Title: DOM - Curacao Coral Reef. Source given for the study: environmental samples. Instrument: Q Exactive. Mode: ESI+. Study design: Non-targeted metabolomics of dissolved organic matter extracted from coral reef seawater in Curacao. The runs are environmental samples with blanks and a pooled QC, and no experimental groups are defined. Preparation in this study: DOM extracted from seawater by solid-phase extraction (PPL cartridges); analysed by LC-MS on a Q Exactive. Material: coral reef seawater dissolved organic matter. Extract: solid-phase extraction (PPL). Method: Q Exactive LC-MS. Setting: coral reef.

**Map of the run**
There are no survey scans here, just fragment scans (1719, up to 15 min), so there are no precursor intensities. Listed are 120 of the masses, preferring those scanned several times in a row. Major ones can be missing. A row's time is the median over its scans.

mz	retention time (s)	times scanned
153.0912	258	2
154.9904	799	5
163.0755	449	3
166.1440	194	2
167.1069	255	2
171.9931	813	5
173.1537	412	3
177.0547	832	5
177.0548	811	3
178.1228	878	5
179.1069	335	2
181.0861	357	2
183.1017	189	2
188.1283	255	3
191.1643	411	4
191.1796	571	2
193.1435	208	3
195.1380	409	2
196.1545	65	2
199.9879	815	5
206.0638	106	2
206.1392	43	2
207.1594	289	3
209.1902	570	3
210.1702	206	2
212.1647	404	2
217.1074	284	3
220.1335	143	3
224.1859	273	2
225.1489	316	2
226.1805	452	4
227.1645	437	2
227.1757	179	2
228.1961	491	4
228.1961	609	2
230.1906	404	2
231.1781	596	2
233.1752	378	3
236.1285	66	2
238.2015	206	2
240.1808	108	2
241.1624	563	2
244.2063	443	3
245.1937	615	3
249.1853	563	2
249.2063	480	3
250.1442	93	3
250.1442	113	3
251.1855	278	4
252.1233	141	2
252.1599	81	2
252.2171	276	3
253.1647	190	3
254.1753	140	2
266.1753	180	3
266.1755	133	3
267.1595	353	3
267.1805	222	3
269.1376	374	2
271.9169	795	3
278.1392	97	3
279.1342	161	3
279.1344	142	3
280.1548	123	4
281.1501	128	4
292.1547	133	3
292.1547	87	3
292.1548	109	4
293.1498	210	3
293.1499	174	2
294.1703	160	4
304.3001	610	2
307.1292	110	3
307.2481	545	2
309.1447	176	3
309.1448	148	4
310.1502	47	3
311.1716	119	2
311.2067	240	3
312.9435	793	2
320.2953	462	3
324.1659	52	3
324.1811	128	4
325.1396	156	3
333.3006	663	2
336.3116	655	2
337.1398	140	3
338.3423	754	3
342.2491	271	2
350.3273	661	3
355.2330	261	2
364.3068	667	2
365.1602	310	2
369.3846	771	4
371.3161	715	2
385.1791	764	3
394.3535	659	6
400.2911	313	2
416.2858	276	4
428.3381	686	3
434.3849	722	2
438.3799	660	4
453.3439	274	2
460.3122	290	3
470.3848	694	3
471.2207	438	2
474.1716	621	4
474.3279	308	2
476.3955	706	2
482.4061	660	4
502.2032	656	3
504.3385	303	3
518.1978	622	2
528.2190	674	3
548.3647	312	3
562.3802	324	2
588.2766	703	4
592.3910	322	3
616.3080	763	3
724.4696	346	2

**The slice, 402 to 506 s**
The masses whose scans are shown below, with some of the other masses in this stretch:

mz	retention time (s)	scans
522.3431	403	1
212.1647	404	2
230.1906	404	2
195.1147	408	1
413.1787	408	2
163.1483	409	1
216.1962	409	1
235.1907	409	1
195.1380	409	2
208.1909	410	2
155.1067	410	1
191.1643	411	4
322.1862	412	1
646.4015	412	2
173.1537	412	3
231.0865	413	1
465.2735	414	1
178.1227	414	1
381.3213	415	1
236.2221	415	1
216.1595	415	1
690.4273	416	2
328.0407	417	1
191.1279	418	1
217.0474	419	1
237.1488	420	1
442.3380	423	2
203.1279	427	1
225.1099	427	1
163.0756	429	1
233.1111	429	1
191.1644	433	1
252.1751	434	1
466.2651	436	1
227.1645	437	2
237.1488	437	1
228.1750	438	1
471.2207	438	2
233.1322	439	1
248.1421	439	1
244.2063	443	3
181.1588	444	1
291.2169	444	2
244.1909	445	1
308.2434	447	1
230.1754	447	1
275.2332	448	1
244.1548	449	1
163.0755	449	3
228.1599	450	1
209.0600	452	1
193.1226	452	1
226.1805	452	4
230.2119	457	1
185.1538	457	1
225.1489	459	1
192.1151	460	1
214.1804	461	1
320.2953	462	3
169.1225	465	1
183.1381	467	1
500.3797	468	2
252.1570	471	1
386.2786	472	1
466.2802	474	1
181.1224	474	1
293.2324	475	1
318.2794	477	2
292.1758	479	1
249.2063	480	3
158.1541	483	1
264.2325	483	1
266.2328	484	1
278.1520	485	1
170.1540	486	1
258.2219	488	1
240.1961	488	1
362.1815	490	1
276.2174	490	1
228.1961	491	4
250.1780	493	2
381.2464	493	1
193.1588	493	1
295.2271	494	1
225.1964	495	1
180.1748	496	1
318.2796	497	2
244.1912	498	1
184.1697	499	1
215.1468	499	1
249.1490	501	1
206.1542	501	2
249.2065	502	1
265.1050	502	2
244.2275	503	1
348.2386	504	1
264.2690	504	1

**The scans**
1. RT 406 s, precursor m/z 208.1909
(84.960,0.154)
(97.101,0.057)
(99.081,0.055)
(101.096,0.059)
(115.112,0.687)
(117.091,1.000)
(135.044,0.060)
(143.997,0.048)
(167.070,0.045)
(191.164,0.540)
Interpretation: Likely formula C10H22O3 ([M+NH4]+, ion C10H26NO3+). Estimated probability 0.91. Class: Organooxygen compounds.
Chance of each structure for C10H22O3 [M+NH4]+:
- 0.09 1-(1-butoxypropan-2-yloxy)propan-2-ol, CCCCOCC(C)OCC(C)O
- 0.03 3-(3-butoxypropoxy)propan-1-ol, CCCCOCCCOCCCO (in silico)
- 0.88 none of these
Peak formulas, by exact mass:
- 97.101: C7H13+
- 99.081: C6H11O+
- 101.096: C6H13O+
- 115.112: C7H15O+
- 191.164: C10H23O3+ (NH3 lost)

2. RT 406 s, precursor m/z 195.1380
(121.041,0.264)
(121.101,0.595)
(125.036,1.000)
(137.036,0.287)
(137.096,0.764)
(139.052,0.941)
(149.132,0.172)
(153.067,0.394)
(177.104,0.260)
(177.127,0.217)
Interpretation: Likely formula C12H18O2 ([M+H]+, ion C12H19O2+).

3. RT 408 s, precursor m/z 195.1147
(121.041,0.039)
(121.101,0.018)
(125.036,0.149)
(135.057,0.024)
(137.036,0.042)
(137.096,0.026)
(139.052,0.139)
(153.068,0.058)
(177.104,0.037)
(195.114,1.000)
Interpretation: Tentatively Octylphosphonic acid, CCCCCCCCP(=O)(O)O or a related isomer (C8H19O3P, [M+H]+). Estimated probability 0.63.
Chance of each structure for C8H19O3P [M+H]+:
- 0.43 Octylphosphonic acid, CCCCCCCCP(=O)(O)O
- 0.57 none of these
Peak formulas, by exact mass:
- 125.036: C3H10O3P+ (C5H10 lost)
- 137.036: C4H10O3P+ (C4H10 lost)
- 139.052: C4H12O3P+ (C4H8 lost)
- 153.068: C5H14O3P+ (C3H6 lost)
- 195.114: C8H20O3P+ precursor

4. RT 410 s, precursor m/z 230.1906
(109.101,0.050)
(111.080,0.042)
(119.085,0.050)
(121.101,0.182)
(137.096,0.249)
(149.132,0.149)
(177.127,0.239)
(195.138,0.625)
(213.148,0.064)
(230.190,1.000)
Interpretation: Small ions: 149.132 C11H17+, 121.101 C9H13+, 119.085 C9H11+, 109.101 C8H13+.

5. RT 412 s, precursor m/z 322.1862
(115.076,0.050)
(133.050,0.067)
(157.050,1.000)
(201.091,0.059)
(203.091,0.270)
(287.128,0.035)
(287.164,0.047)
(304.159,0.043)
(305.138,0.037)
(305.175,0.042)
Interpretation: Likely formula C14H24O7 ([M+NH4]+, ion C14H28NO7+). Estimated probability 0.90.
Peak formulas, by exact mass:
- 115.076: C6H11O2+
- 133.050: C5H9O4+ (C9H19NO3 lost)
- 157.050: C7H9O4+
- 203.091: C9H15O5+ (C5H13NO2 lost)

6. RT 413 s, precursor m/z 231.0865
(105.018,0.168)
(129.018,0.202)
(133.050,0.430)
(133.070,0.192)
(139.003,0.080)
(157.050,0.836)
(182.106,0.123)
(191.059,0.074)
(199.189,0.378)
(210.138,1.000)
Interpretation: Ion formula C10H15O6+; adduct and structure open. A better scan would help confirm this.

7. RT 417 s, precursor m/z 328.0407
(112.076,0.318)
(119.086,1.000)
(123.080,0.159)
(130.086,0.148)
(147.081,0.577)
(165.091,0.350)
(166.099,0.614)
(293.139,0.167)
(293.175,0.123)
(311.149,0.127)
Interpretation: Small ions: 123.080 C8H11O+, 119.086 C9H11+, 112.076 C6H10NO+. Ranked ion formulas (unconfirmed): C14H15ClNO4S+ 0.38.

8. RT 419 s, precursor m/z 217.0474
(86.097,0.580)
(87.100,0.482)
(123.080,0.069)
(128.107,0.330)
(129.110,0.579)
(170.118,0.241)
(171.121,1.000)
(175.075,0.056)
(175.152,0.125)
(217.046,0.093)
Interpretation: Unassigned.

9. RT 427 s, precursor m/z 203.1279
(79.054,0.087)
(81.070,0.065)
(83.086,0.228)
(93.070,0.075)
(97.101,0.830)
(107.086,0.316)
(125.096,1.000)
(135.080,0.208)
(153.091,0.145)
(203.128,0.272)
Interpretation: Tentatively COC(=O)CCCCCCCC(=O)O or a related isomer (C10H18O4, [M+H]+). Estimated probability 0.52.
Chance of each structure for C10H18O4 [M+H]+:
- 0.48 COC(=O)CCCCCCCC(=O)O
- 0.09 Sebacic acid, O=C(O)CCCCCCCCC(=O)O
- 0.43 none of these
Peak formulas, by exact mass:
- 79.054: C6H7+
- 81.070: C6H9+ (C4H10O4 lost)
- 83.086: C6H11+ (C4H8O4 lost)
- 93.070: C7H9+
- 97.101: C7H13+ (C3H6O4 lost)
- 107.086: C8H11+
- 125.096: C8H13O+ (C2H6O3 lost)
- 135.080: C9H11O+
- 153.091: C9H13O2+
- 203.128: C10H19O4+ precursor

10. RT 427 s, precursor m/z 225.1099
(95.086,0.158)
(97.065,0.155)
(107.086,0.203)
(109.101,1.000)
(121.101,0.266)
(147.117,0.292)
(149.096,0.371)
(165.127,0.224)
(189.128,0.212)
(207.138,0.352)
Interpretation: Elutes with scan 9, and the two masses fit one molecule, C10H18O4, as [M+H]+ there and [M+Na]+ here. So this ion is probably C10H18NaO4+.
Peak formulas, by exact mass:
- 95.086: C7H11+ (C3H7NaO4 lost)
- 97.065: C6H9O+ (C4H9NaO3 lost)
- 107.086: C8H11+
- 109.101: C8H13+ (C2H5NaO4 lost)
- 121.101: C9H13+
- 149.096: C10H13O+

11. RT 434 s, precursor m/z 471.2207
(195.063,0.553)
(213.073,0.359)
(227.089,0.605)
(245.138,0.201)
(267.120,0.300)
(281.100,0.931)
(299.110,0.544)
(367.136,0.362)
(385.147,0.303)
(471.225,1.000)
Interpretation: Ranked ion formulas (unconfirmed): C21H36NaO10+ 0.35.

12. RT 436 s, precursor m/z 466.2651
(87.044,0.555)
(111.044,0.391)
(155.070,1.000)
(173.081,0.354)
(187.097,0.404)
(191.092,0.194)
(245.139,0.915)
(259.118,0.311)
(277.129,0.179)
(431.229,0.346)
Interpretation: Likely formula C21H36O10 ([M+NH4]+, ion C21H40NO10+). A better scan would help confirm this. Estimated probability 0.89.
Peak formulas, by exact mass:
- 87.044: C4H7O2+
- 111.044: C6H7O2+
- 155.070: C8H11O3+
- 173.081: C8H13O4+
- 187.097: C9H15O4+
- 191.092: C8H15O5+
- 245.139: C12H21O5+
- 259.118: C12H19O6+
- 277.129: C12H21O7+ (C9H19NO3 lost)
- 431.229: C21H35O9+ (H2O + NH3 lost)

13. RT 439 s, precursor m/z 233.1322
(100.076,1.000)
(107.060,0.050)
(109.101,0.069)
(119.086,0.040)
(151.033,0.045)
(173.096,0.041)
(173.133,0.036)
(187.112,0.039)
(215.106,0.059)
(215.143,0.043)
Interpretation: Small ions: 109.101 C8H13+, 100.076 C5H10NO+. Ranked ion formulas (unconfirmed): C10H21N2O2S+ 0.24.

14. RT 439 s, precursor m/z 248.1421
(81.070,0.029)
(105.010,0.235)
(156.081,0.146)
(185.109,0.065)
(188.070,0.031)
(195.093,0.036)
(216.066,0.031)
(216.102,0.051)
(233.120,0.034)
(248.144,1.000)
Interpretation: Small ions: 156.081 C11H10N+, 81.070 C6H9+.

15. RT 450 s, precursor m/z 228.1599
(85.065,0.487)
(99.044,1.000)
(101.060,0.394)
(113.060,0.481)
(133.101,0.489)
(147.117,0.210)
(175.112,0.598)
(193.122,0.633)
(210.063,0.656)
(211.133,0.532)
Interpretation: Likely formula C12H18O3 ([M+NH4]+, ion C12H22NO3+). Estimated probability 0.86.
Peak formulas, by exact mass:
- 85.065: C5H9O+ (C7H13NO2 lost)
- 99.044: C5H7O2+ (C7H15NO lost)
- 101.060: C5H9O2+ (C7H13NO lost)
- 113.060: C6H9O2+ (C6H13NO lost)
- 133.101: C10H13+
- 147.117: C11H15+
- 175.112: C12H15O+ (2 H2O + NH3 lost)
- 193.122: C12H17O2+ (H2O + NH3 lost)
- 211.133: C12H19O3+ (NH3 lost)

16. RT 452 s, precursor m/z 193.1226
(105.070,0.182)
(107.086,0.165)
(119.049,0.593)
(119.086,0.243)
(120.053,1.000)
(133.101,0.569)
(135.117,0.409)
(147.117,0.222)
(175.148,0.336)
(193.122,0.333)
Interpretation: Elutes with scan 15, and the two masses fit one molecule, C12H18O3, as [M+NH4]+ there and [M+H-H2O]+ here. The ion is then C12H17O2+.
Peak formulas, by exact mass:
- 105.070: C8H9+ (C4H8O2 lost)
- 107.086: C8H11+ (C4H6O2 lost)
- 119.049: C8H7O+ (C4H10O lost)
- 119.086: C9H11+ (C3H6O2 lost)
- 133.101: C10H13+ (C2H4O2 lost)
- 135.117: C10H15+ (C2H2O2 lost)
- 147.117: C11H15+ (CH2O2 lost)
- 193.122: C12H17O2+ precursor

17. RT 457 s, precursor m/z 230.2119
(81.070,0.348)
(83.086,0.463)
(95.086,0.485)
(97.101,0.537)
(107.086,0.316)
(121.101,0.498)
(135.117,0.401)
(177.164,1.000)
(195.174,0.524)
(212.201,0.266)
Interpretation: Ion formula C13H28NO2+; adduct and structure open. Estimated probability 0.99.
Peak formulas, by exact mass:
- 81.070: C6H9+
- 83.086: C6H11+ (C7H17NO2 lost)
- 95.086: C7H11+
- 97.101: C7H13+ (C6H15NO2 lost)
- 107.086: C8H11+
- 121.101: C9H13+
- 135.117: C10H15+
- 177.164: C13H21+ (2 H2O + NH3 lost)
- 195.174: C13H23O+ (H2O + NH3 lost)
- 212.201: C13H26NO+ (H2O lost)

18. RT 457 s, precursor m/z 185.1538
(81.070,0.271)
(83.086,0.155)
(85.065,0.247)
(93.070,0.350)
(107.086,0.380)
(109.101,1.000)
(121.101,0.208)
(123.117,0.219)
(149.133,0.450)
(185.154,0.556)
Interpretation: Likely formula C11H20O2 ([M+H]+, ion C11H21O2+). Estimated probability 0.90.
Peak formulas, by exact mass:
- 81.070: C6H9+ (C5H12O2 lost)
- 83.086: C6H11+ (C5H10O2 lost)
- 85.065: C5H9O+ (C6H12O lost)
- 93.070: C7H9+
- 107.086: C8H11+
- 109.101: C8H13+ (C3H8O2 lost)
- 121.101: C9H13+
- 123.117: C9H15+ (C2H6O2 lost)
- 149.133: C11H17+ (2 H2O lost)
- 185.154: C11H21O2+ precursor

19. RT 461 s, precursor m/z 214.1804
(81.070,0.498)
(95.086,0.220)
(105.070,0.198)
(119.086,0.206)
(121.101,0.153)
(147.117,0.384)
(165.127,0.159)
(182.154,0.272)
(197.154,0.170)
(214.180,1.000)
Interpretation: Ion formula C12H24NO2+; adduct and structure open. Estimated probability 1.00.
Peak formulas, by exact mass:
- 81.070: C6H9+ (C6H15NO2 lost)
- 95.086: C7H11+ (C5H13NO2 lost)
- 105.070: C8H9+
- 119.086: C9H11+
- 121.101: C9H13+
- 147.117: C11H15+
- 165.127: C11H17O+
- 182.154: C11H20NO+ (CH4O lost)
- 197.154: C12H21O2+ (NH3 lost)
- 214.180: C12H24NO2+ precursor

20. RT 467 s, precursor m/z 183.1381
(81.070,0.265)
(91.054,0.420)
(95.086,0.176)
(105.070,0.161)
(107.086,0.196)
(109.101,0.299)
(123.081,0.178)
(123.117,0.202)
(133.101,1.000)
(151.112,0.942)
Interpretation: Likely formula C11H18O2 ([M+H]+, ion C11H19O2+). Estimated probability 0.84.
Peak formulas, by exact mass:
- 81.070: C6H9+ (C5H10O2 lost)
- 91.054: C7H7+
- 95.086: C7H11+ (C4H8O2 lost)
- 105.070: C8H9+
- 107.086: C8H11+ (C3H8O2 lost)
- 109.101: C8H13+ (C3H6O2 lost)
- 123.081: C8H11O+ (C3H8O lost)
- 123.117: C9H15+ (C2H4O2 lost)
- 133.101: C10H13+
- 151.112: C10H15O+ (CH4O lost)

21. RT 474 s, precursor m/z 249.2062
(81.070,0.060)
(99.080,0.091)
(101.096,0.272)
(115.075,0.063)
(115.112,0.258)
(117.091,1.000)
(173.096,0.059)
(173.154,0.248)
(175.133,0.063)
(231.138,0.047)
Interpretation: Likely formula C13H28O4 ([M+H]+, ion C13H29O4+). Estimated probability 0.99. Class: Organooxygen compounds.
Peak formulas, by exact mass:
- 81.070: C6H9+
- 99.080: C6H11O+
- 101.096: C6H13O+ (C7H16O3 lost)
- 115.075: C6H11O2+
- 115.112: C7H15O+ (C6H14O3 lost)
- 117.091: C6H13O2+ (C7H16O2 lost)
- 173.154: C10H21O2+ (C3H8O2 lost)
- 175.133: C9H19O3+ (C4H10O lost)

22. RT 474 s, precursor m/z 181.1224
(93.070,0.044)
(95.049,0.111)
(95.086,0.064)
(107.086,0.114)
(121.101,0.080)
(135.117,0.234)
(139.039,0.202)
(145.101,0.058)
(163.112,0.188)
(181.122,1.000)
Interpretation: [M+H]+ of C11H16O2, probably Dihydroactinidiolide, CC1(C)CCCC2(C)OC(=O)C=C12. Estimated probability 0.81.
Chance of each structure for C11H16O2 [M+H]+:
- 0.81 Dihydroactinidiolide, CC1(C)CCCC2(C)OC(=O)C=C12
- 0.19 none of these
Peak formulas, by exact mass:
- 93.070: C7H9+ (C4H8O2 lost)
- 95.049: C6H7O+ (C5H10O lost)
- 95.086: C7H11+ (C4H6O2 lost)
- 107.086: C8H11+ (C3H6O2 lost)
- 121.101: C9H13+ (C2H4O2 lost)
- 135.117: C10H15+ (CH2O2 lost)
- 145.101: C11H13+ (2 H2O lost)
- 163.112: C11H15O+ (H2O lost)
- 181.122: C11H17O2+ precursor

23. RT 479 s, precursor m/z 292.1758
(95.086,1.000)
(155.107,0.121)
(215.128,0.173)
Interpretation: Ion formula C13H26NO6+; adduct and structure open. Estimated probability 1.00.
Peak formulas, by exact mass:
- 95.086: C7H11+ (C6H15NO6 lost)
- 155.107: C9H15O2+ (C4H11NO4 lost)
- 215.128: C11H19O4+ (C2H7NO2 lost)

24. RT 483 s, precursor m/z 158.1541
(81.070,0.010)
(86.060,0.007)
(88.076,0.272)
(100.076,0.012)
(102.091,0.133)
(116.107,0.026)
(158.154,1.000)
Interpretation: Likely formula C9H19NO ([M+H]+, ion C9H20NO+). Estimated probability 1.00.
Peak formulas, by exact mass:
- 88.076: C4H10NO+ (C5H10 lost)
- 100.076: C5H10NO+ (C4H10 lost)
- 102.091: C5H12NO+ (C4H8 lost)
- 116.107: C6H14NO+ (C3H6 lost)
- 158.154: C9H20NO+ precursor

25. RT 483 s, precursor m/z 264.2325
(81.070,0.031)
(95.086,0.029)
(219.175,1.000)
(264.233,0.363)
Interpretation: Ion formula C17H30NO+; adduct and structure open. Estimated probability 0.99. Class: Benzene and substituted derivatives.
Peak formulas, by exact mass:
- 219.175: C15H23O+ (C2H7N lost)
- 264.233: C17H30NO+ precursor

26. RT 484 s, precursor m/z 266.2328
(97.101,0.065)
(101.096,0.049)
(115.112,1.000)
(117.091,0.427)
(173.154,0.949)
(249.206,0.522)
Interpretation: Appears at about the same time as scan 21, and together they fit one molecule, C13H28O4, as [M+H]+ there and [M+NH4]+ here. [M+NH4]+ of C13H28O4, probably Tri(propylene glycol) butyl ether, CCCCOCC(C)OCC(C)OCC(C)O. Estimated probability 0.71.
Chance of each structure for C13H28O4 [M+NH4]+:
- 0.71 Tri(propylene glycol) butyl ether, CCCCOCC(C)OCC(C)OCC(C)O
- 0.08 3-[3-(3-butoxypropoxy)propoxy]propan-1-ol, CCCCOCCCOCCCOCCCO
- 0.21 none of these
Peak formulas, by exact mass:
- 97.101: C7H13+
- 101.096: C6H13O+
- 115.112: C7H15O+
- 117.091: C6H13O2+
- 173.154: C10H21O2+
- 249.206: C13H29O4+ (NH3 lost)

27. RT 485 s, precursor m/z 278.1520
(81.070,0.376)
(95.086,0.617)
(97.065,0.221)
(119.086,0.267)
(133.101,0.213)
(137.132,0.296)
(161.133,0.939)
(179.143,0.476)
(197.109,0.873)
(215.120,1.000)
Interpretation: Ion formula C14H25KNO2+; adduct and structure open. Another ion of the same compound would help confirm this. Estimated probability 0.91.
Peak formulas, by exact mass:
- 81.070: C6H9+ (C8H16KNO2 lost)
- 95.086: C7H11+ (C7H14KNO2 lost)
- 97.065: C6H9O+ (C8H16KNO lost)
- 119.086: C9H11+
- 133.101: C10H13+
- 137.132: C10H17+ (C4H8KNO2 lost)
- 161.133: C12H17+
- 179.143: C12H19O+ (C2H6KNO lost)
- 215.120: C13H20K+ (CH5NO2 lost)

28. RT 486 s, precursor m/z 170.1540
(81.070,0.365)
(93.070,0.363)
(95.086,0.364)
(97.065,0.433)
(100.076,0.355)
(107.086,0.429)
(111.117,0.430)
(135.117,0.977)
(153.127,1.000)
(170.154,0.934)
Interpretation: Ion formula C10H20NO+; adduct and structure open. Estimated probability 1.00.
Peak formulas, by exact mass:
- 81.070: C6H9+ (C4H11NO lost)
- 93.070: C7H9+
- 95.086: C7H11+ (C3H9NO lost)
- 97.065: C6H9O+ (C4H11N lost)
- 100.076: C5H10NO+ (C5H10 lost)
- 107.086: C8H11+
- 111.117: C8H15+ (C2H5NO lost)
- 135.117: C10H15+ (H2O + NH3 lost)
- 153.127: C10H17O+ (NH3 lost)
- 170.154: C10H20NO+ precursor

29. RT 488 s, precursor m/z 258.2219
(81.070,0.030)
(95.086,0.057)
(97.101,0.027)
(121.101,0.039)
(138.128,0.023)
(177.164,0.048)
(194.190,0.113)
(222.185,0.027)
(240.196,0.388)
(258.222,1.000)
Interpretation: Small ions: 138.128 C9H16N+, 121.101 C9H13+, 97.101 C7H13+, 95.086 C7H11+, 81.070 C6H9+.

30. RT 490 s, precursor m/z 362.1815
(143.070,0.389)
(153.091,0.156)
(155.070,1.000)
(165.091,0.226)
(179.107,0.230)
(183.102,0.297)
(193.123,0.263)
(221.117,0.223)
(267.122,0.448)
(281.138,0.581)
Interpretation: Likely formula C16H24O8 ([M+NH4]+, ion C16H28NO8+). Estimated probability 0.96.
Chance of each structure for C16H24O8 [M+NH4]+:
- 0.28 CC1CC(=O)OC(C)CC(=O)OC(C)CC(=O)OC(C)CC(=O)O1
- 0.72 none of these
Peak formulas, by exact mass:
- 143.070: C7H11O3+
- 153.091: C9H13O2+
- 155.070: C8H11O3+
- 165.091: C10H13O2+ (C6H15NO6 lost)
- 179.107: C11H15O2+ (C5H13NO6 lost)
- 183.102: C10H15O3+ (C6H13NO5 lost)
- 193.123: C12H17O2+ (C4H11NO6 lost)
- 221.117: C13H17O3+
- 267.122: C14H19O5+
- 281.138: C15H21O5+

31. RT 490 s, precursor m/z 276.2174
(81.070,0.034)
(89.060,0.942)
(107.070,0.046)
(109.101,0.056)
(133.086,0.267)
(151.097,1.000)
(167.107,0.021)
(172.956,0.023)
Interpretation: Ion formula probably C14H30NO4+. Estimated probability 0.83.
Peak formulas, by exact mass:
- 107.070: C4H11O3+ (C10H19NO lost)
- 109.101: C8H13+
- 151.097: C6H15O4+ (C8H15N lost)

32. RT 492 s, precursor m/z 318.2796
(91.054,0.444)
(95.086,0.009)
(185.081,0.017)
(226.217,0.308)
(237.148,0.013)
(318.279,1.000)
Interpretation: Ion formula C21H36NO+; adduct and structure open. Estimated probability 1.00. Class: Benzene and substituted derivatives.
Peak formulas, by exact mass:
- 91.054: C7H7+
- 226.217: C14H28NO+ (C7H8 lost)
- 318.279: C21H36NO+ precursor

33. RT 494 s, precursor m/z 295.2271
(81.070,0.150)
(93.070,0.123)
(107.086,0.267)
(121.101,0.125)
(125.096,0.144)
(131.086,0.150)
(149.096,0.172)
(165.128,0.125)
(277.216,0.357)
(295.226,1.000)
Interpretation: Ion formula C18H31O3+; adduct and structure open. Estimated probability 1.00.
Peak formulas, by exact mass:
- 81.070: C6H9+
- 93.070: C7H9+
- 107.086: C8H11+ (C10H20O3 lost)
- 121.101: C9H13+ (C9H18O3 lost)
- 125.096: C8H13O+ (C10H18O2 lost)
- 131.086: C10H11+
- 149.096: C10H13O+ (C8H18O2 lost)
- 165.128: C11H17O+ (C7H14O2 lost)
- 277.216: C18H29O2+ (H2O lost)
- 295.226: C18H31O3+ precursor

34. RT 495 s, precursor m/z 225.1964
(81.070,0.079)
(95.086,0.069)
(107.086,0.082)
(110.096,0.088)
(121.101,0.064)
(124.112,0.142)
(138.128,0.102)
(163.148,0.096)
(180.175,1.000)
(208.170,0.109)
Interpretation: Ion formula C13H25N2O+; adduct and structure open. Estimated probability 0.98.
Peak formulas, by exact mass:
- 81.070: C6H9+ (C7H16N2O lost)
- 95.086: C7H11+ (C6H14N2O lost)
- 107.086: C8H11+ (C5H14N2O lost)
- 110.096: C7H12N+ (C6H13NO lost)
- 121.101: C9H13+ (C4H12N2O lost)
- 124.112: C8H14N+ (C5H11NO lost)
- 138.128: C9H16N+ (C4H9NO lost)
- 163.148: C12H19+ (CH6N2O lost)
- 180.175: C12H22N+ (CH3NO lost)
- 208.170: C13H22NO+ (NH3 lost)

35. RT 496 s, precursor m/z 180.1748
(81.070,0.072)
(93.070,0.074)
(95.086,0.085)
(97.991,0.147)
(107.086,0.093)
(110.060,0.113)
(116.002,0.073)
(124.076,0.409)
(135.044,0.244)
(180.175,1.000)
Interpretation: Ion formula probably C12H22N+.

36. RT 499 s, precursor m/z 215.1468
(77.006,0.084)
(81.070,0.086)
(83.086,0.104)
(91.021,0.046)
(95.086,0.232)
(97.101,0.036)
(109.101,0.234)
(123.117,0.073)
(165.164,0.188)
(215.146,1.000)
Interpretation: Likely formula C12H22OS ([M+H]+, ion C12H23OS+). Estimated probability 0.91.
Peak formulas, by exact mass:
- 77.006: C2H5OS+ (C10H18 lost)
- 81.070: C6H9+ (C6H14OS lost)
- 83.086: C6H11+ (C6H12OS lost)
- 91.021: C3H7OS+ (C9H16 lost)
- 95.086: C7H11+ (C5H12OS lost)
- 97.101: C7H13+ (C5H10OS lost)
- 109.101: C8H13+ (C4H10OS lost)
- 123.117: C9H15+ (C3H8OS lost)
- 165.164: C12H21+ (H2OS lost)
- 215.146: C12H23OS+ precursor

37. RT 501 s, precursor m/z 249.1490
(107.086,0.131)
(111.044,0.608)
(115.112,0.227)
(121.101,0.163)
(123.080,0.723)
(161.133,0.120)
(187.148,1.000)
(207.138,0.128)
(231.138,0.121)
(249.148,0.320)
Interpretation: Ion formula C15H21O3+; adduct and structure open. Estimated probability 1.00.
Peak formulas, by exact mass:
- 107.086: C8H11+ (C7H10O3 lost)
- 111.044: C6H7O2+ (C9H14O lost)
- 115.112: C7H15O+ (C8H6O2 lost)
- 121.101: C9H13+ (C6H8O3 lost)
- 123.080: C8H11O+ (C7H10O2 lost)
- 161.133: C12H17+ (C3H4O3 lost)
- 187.148: C14H19+ (CH2O3 lost)
- 207.138: C13H19O2+ (C2H2O lost)
- 231.138: C15H19O2+ (H2O lost)
- 249.148: C15H21O3+ precursor

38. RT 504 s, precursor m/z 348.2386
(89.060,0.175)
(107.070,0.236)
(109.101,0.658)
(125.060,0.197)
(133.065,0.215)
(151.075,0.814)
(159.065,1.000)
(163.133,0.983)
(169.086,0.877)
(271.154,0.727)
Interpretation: Likely formula C17H30O6 ([M+NH4]+, ion C17H34NO6+). Estimated probability 0.93.
Peak formulas, by exact mass:
- 89.060: C4H9O2+
- 107.070: C4H11O3+
- 109.101: C8H13+
- 125.060: C7H9O2+
- 133.065: C9H9O+
- 151.075: C9H11O2+
- 159.065: C7H11O4+ (C10H23NO2 lost)
- 163.133: C8H19O3+ (C9H15NO3 lost)
- 169.086: C9H13O3+
- 271.154: C14H23O5+

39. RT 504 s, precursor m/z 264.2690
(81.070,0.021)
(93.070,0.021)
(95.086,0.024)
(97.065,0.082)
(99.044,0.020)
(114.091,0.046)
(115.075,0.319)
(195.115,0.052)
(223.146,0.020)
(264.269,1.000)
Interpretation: Ion formula probably C18H34N+. The call may need more than this one scan.

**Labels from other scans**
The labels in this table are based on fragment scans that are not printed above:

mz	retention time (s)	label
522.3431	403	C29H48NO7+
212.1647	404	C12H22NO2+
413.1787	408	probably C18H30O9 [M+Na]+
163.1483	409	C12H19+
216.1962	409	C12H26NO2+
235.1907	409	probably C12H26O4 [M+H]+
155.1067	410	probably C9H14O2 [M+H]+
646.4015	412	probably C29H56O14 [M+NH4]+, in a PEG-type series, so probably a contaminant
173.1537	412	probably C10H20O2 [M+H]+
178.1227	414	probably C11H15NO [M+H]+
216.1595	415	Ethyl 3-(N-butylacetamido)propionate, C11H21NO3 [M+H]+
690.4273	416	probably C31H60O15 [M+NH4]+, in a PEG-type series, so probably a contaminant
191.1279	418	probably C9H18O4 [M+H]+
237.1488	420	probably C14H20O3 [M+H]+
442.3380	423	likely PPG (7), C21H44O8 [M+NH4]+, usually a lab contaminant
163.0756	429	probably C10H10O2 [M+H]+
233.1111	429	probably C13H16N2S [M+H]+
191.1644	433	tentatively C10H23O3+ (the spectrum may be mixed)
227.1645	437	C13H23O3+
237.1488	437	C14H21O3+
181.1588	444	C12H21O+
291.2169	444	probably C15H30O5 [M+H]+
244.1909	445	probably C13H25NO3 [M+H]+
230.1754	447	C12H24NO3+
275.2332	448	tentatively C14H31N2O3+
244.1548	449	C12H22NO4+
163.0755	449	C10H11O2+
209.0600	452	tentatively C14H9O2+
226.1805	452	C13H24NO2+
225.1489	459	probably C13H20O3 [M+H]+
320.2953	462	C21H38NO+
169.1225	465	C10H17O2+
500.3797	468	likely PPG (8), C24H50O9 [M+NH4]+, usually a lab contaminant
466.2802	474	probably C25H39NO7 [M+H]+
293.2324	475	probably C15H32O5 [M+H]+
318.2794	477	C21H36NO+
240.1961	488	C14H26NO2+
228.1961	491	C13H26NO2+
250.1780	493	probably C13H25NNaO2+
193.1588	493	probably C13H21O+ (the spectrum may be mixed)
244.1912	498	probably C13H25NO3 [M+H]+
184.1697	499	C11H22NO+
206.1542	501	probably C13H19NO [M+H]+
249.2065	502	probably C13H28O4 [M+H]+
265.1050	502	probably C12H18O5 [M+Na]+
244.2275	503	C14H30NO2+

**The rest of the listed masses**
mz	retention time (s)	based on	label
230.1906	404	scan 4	not assigned
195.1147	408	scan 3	tentatively Octylphosphonic acid or an isomer, C8H19O3P [M+H]+, usually a lab contaminant
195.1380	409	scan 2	probably C12H18O2 [M+H]+
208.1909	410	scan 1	probably C10H22O3 [M+NH4]+
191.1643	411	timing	probably [M+H]+ of the molecule that gives 208.1909 (C10H22O3)
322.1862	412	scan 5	probably C14H24O7 [M+NH4]+
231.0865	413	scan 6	probably C10H15O6+
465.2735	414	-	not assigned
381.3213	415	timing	probably [2M+H]+ of the molecule that gives 208.1909 (C10H22O3)
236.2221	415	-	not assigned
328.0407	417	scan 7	not assigned
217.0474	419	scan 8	not assigned
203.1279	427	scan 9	tentatively COC(=O)CCCCCCCC(=O)O or an isomer, C10H18O4 [M+H]+
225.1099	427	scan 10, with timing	probably [M+Na]+ of the molecule that gives 203.1279 (tentatively COC(=O)CCCCCCCC(=O)O or an isomer)
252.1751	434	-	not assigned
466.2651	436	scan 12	probably C21H36O10 [M+NH4]+
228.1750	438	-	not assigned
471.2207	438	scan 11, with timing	probably [M+Na]+ of the molecule that gives 466.2651 (C21H36O10)
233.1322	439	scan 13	not assigned
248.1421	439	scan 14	not assigned
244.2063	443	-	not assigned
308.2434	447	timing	probably [M+NH4]+ of the molecule that gives 291.2169 (C15H30O5)
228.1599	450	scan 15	probably C12H18O3 [M+NH4]+
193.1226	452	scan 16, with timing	probably [M+H-H2O]+ of the molecule that gives 228.1599 (C12H18O3)
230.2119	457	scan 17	C13H28NO2+
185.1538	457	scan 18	probably C11H20O2 [M+H]+
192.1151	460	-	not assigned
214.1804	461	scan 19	C12H24NO2+
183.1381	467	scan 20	probably C11H18O2 [M+H]+
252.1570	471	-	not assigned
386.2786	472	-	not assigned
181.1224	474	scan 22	likely Dihydroactinidiolide, C11H16O2 [M+H]+
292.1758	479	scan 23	C13H26NO6+
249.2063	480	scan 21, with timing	probably [M+H]+ of the molecule that gives 266.2328 (likely Tri(propylene glycol) butyl ether), usually a lab contaminant
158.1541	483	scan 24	probably C9H19NO [M+H]+
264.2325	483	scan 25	C17H30NO+
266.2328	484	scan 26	likely Tri(propylene glycol) butyl ether, C13H28O4 [M+NH4]+, usually a lab contaminant
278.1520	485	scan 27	probably C14H25KNO2+
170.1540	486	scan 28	C10H20NO+
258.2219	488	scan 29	not assigned
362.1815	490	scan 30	probably C16H24O8 [M+NH4]+
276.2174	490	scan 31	tentatively C14H30NO4+
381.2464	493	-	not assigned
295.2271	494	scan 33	C18H31O3+
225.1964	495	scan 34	C13H25N2O+
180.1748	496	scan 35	tentatively C12H22N+
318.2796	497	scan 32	C21H36NO+
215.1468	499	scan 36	probably C12H22OS [M+H]+
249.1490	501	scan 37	C15H21O3+
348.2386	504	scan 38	probably C17H30O6 [M+NH4]+
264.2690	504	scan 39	tentatively C18H34N+

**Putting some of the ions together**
- At 410 s, 3 masses probably come from one molecule, C10H22O3: 208.1909 [M+NH4]+, 191.1643 [M+H]+ and 381.3213 [2M+H]+.
- At 427 s, 2 masses probably come from one molecule, tentatively COC(=O)CCCCCCCC(=O)O or an isomer (C10H18O4): 203.1279 [M+H]+ and 225.1099 [M+Na]+.
- At 436 s, 2 masses probably come from one molecule, C21H36O10: 466.2651 [M+NH4]+ and 471.2207 [M+Na]+.
- At 444 s, 2 masses probably come from one molecule, C15H30O5: 291.2169 [M+H]+ and 308.2434 [M+NH4]+.
- At 450 s, 2 masses probably come from one molecule, C12H18O3: 228.1599 [M+NH4]+ and 193.1226 [M+H-H2O]+.
- At 484 s, 2 masses probably come from one molecule, likely Tri(propylene glycol) butyl ether (C13H28O4), usually a lab contaminant: 266.2328 [M+NH4]+ and 249.2063 [M+H]+.